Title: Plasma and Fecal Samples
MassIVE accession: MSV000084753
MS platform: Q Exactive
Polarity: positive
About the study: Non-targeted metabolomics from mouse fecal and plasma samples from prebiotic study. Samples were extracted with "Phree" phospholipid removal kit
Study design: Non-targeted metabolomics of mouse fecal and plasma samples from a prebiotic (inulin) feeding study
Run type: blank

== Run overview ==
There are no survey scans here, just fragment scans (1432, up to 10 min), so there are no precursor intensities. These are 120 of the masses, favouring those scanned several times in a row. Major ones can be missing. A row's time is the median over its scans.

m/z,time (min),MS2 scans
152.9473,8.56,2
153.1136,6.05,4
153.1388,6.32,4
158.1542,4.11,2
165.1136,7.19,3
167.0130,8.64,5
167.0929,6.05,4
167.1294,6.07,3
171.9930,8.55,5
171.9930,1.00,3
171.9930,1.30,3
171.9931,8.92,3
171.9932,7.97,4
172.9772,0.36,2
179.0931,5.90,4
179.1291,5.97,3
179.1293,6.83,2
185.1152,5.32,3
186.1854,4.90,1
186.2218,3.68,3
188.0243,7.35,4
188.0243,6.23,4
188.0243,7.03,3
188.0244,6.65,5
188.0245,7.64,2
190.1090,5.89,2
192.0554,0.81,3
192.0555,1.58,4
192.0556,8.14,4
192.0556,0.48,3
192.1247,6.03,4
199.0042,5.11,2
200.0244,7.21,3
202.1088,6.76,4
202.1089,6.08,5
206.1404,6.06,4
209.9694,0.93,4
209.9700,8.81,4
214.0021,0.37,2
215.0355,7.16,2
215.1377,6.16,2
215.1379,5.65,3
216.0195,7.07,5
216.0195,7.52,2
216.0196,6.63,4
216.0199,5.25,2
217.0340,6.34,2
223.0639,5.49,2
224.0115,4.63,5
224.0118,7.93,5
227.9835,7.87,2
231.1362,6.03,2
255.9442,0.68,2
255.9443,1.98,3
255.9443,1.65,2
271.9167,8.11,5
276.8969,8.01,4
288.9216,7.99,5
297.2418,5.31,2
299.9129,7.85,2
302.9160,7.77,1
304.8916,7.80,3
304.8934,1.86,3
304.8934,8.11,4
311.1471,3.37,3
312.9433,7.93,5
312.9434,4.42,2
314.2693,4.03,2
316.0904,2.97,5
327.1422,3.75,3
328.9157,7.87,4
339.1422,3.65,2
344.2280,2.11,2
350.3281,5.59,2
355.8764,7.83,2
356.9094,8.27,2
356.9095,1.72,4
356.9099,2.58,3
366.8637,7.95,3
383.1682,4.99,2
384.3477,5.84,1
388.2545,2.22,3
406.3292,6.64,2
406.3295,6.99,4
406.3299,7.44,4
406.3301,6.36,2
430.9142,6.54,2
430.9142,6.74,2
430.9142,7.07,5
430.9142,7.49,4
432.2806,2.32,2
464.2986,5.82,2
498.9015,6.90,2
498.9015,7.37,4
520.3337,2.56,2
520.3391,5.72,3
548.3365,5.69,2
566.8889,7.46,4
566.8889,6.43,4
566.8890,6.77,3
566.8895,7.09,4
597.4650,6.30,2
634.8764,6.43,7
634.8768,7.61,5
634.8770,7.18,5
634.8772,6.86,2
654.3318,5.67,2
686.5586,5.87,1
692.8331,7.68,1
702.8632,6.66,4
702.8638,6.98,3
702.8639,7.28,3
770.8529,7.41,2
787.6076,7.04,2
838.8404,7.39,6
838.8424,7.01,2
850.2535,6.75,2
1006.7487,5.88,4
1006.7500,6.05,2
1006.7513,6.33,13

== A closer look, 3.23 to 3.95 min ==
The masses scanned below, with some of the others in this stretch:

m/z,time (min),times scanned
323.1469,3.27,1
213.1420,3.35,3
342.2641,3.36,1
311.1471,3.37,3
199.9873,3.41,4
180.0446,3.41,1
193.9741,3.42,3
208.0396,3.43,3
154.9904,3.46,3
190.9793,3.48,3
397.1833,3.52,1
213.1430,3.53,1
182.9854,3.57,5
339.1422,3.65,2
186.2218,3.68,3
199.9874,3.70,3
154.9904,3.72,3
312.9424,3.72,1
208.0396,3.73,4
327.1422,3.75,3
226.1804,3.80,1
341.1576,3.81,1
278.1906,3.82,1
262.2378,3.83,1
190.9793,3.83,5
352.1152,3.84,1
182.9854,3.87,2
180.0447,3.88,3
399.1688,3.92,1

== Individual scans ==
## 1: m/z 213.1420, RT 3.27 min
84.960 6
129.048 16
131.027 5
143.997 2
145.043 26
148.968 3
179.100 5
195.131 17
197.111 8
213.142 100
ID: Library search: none. No formula scored well. Precursor loses H2O to 195.131.

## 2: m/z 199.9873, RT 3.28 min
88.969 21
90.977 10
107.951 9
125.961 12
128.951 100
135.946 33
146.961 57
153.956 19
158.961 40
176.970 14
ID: Likely inorganic or metal-containing ion.

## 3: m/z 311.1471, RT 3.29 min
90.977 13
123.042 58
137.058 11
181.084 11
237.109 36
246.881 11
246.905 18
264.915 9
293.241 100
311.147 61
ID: Tentative composition C14H24NaO6+. This spectrum alone may not be enough to confirm it.

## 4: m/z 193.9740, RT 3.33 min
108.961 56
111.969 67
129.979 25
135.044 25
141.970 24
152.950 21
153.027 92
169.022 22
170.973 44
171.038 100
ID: Likely inorganic or metal-containing ion. This scan alone may not settle the call.

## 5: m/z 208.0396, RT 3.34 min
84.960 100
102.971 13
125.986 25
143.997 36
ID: Likely calcium adduct ion: CaC7H10N3O2+.

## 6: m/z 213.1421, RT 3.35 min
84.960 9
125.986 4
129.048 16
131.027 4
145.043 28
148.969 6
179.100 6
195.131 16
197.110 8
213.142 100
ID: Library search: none. No formula scored well. Precursor loses H2O to 195.131.

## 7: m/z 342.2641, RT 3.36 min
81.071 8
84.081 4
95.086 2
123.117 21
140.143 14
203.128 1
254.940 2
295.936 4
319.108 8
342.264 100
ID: Composition C19H36NO4+; not identified further.
Assigned peaks: 81.071 C6H9+ | 84.081 C5H10N+ | 95.086 C7H11+ | 123.117 C9H15+ | 140.143 C9H18N+ | 203.128 C10H19O4+ | 342.264 C19H36NO4+ precursor

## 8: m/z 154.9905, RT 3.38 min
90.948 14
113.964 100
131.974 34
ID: Likely inorganic or metal-containing ion.

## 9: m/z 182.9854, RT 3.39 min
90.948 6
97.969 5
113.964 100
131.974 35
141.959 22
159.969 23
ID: Likely inorganic or metal-containing ion.

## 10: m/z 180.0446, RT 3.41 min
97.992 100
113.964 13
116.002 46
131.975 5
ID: Likely calcium adduct ion: CaC6H10N3O+.

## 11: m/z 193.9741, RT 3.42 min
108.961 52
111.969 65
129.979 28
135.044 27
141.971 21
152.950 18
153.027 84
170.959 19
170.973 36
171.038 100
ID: Likely inorganic or metal-containing ion. This scan alone may not settle the call.

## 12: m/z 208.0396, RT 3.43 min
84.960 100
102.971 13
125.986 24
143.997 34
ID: Likely calcium adduct ion: CaC7H10N3O2+.

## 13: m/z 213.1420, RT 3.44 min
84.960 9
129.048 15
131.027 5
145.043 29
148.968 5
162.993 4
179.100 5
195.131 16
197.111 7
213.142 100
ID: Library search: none. No formula scored well. Precursor loses H2O to 195.131.

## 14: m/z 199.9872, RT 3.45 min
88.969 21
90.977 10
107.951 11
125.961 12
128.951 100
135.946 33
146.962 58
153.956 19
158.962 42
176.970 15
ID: Likely inorganic or metal-containing ion.

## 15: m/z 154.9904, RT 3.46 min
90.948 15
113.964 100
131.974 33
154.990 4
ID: Likely inorganic or metal-containing ion.

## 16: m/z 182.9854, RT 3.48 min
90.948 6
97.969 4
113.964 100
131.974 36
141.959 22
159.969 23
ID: Likely inorganic or metal-containing ion.

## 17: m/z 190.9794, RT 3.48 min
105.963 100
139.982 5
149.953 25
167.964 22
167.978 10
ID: Likely inorganic or metal-containing ion.

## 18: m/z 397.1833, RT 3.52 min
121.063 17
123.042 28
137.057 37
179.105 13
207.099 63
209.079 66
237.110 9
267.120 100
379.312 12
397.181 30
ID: Likely formula C18H30O8 ([M+Na]+, ion C18H30NaO8+).
Assigned peaks: 121.063 C6H10NaO+ | 123.042 C5H8NaO2+ | 137.057 C6H10NaO2+ | 179.105 C9H16NaO2+ | 207.099 C10H16NaO3+ | 209.079 C9H14NaO4+ | 237.110 C11H18NaO4+ | 267.120 C12H20NaO5+ | 397.181 C18H30NaO8+ precursor

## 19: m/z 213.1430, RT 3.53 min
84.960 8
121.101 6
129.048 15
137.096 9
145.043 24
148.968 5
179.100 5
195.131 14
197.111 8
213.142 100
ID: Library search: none. No formula scored well.

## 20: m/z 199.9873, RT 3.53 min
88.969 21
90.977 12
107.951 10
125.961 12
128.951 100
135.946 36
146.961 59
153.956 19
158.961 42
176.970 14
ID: Likely inorganic or metal-containing ion.

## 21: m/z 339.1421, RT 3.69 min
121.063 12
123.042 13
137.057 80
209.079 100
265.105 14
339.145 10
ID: Likely formula C15H24O7 ([M+Na]+, ion C15H24NaO7+).
Assigned peaks: 121.063 C6H10NaO+ | 123.042 C5H8NaO2+ | 137.057 C6H10NaO2+ | 209.079 C9H14NaO4+ | 265.105 C12H18NaO5+ | 339.145 C15H24NaO7+ precursor

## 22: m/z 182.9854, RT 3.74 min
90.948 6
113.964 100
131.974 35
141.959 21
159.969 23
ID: Likely inorganic or metal-containing ion.

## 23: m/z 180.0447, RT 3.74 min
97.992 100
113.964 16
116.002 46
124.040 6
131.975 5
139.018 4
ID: Likely calcium adduct ion: CaC6H10N3O+.

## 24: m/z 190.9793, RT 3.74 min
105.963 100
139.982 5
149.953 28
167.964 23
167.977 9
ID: Likely inorganic or metal-containing ion.

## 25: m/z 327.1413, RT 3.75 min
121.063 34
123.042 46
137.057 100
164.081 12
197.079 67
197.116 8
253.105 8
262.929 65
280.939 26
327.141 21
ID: Likely formula C14H24O7 ([M+Na]+, ion C14H24NaO7+).
Assigned peaks: 121.063 C6H10NaO+ | 123.042 C5H8NaO2+ | 137.057 C6H10NaO2+ | 197.079 C8H14NaO4+ | 197.116 C9H18NaO3+ | 253.105 C11H18NaO5+ | 327.141 C14H24NaO7+ precursor

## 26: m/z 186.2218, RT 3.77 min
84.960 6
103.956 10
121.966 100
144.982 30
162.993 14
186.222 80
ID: Tentative composition C12H28N+. Some main peaks are unassigned, so the spectrum may be mixed.

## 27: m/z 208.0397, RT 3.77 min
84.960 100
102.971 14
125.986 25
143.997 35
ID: Likely calcium adduct ion: CaC7H10N3O2+.

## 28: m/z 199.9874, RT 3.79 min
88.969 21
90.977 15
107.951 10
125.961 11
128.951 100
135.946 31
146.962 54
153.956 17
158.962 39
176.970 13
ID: Likely inorganic or metal-containing ion.

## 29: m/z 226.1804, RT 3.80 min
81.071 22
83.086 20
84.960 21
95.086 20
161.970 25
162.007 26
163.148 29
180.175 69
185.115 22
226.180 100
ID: Tentative composition C13H24NO2+.
Assigned peaks: 81.071 C6H9+ | 83.086 C6H11+ | 95.086 C7H11+ | 163.148 C12H19+ | 180.175 C12H22N+ | 226.180 C13H24NO2+ precursor

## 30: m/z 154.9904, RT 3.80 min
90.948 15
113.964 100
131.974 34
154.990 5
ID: Likely iron adduct ion: FeC4H7N2O+.

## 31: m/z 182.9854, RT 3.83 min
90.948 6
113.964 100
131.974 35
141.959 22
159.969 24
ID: Likely inorganic or metal-containing ion.

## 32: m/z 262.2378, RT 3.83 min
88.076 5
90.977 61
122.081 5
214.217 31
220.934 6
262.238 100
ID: Composition C14H32NO3+; not identified further.

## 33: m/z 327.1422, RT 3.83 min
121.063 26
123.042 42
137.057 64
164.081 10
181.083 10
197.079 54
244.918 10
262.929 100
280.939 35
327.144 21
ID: Likely formula C14H24O7 ([M+Na]+, ion C14H24NaO7+). This scan alone may not settle the call.
Assigned peaks: 121.063 C6H10NaO+ | 123.042 C5H8NaO2+ | 137.057 C6H10NaO2+ | 181.083 C8H14NaO3+ | 197.079 C8H14NaO4+ | 327.144 C14H24NaO7+ precursor

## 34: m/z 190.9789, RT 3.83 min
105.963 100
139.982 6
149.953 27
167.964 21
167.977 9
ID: Likely inorganic or metal-containing ion.

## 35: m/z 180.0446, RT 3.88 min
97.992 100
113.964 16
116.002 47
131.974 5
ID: Likely calcium adduct ion: CaC6H10N3O+.

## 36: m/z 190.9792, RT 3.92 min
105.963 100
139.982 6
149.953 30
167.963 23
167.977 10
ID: Likely inorganic or metal-containing ion.

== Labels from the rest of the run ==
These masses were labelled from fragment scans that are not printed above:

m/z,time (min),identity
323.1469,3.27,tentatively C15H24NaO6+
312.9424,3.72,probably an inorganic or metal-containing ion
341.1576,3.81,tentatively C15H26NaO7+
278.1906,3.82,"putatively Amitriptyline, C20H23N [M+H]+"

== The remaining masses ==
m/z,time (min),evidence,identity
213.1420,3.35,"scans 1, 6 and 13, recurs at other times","not assigned (perhaps background, or a peak's tail)"
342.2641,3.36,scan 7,C19H36NO4+
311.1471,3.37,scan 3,tentatively C14H24NaO6+
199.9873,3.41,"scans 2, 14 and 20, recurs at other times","probably an inorganic or metal-containing ion (perhaps background, or a peak's tail)"
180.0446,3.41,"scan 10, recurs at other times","probably a calcium adduct ion (perhaps background, or a peak's tail)"
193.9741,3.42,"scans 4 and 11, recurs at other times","probably an inorganic or metal-containing ion (perhaps background, or a peak's tail)"
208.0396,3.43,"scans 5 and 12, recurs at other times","probably a calcium adduct ion (perhaps background, or a peak's tail)"
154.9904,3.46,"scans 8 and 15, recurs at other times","probably an inorganic or metal-containing ion (perhaps background, or a peak's tail)"
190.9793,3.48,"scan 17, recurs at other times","probably an inorganic or metal-containing ion (perhaps background, or a peak's tail)"
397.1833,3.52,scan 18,probably C18H30O8 [M+Na]+
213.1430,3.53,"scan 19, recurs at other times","not assigned (perhaps background, or a peak's tail)"
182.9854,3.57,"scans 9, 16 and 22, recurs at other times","probably an inorganic or metal-containing ion (perhaps background, or a peak's tail)"
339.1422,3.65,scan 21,probably C15H24O7 [M+Na]+
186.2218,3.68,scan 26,tentatively C12H28N+ (the spectrum may be mixed)
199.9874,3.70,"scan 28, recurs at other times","probably an inorganic or metal-containing ion (perhaps background, or a peak's tail)"
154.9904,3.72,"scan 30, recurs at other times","probably an iron adduct ion (perhaps background, or a peak's tail)"
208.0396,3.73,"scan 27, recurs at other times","probably a calcium adduct ion (perhaps background, or a peak's tail)"
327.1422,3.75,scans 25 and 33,probably C14H24O7 [M+Na]+
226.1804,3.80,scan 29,tentatively C13H24NO2+
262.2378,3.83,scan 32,probably C14H32NO3+
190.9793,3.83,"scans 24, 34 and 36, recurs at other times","probably an inorganic or metal-containing ion (perhaps background, or a peak's tail)"
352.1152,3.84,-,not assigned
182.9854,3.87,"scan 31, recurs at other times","probably an inorganic or metal-containing ion (perhaps background, or a peak's tail)"
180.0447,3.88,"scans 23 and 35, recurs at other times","probably a calcium adduct ion (perhaps background, or a peak's tail)"
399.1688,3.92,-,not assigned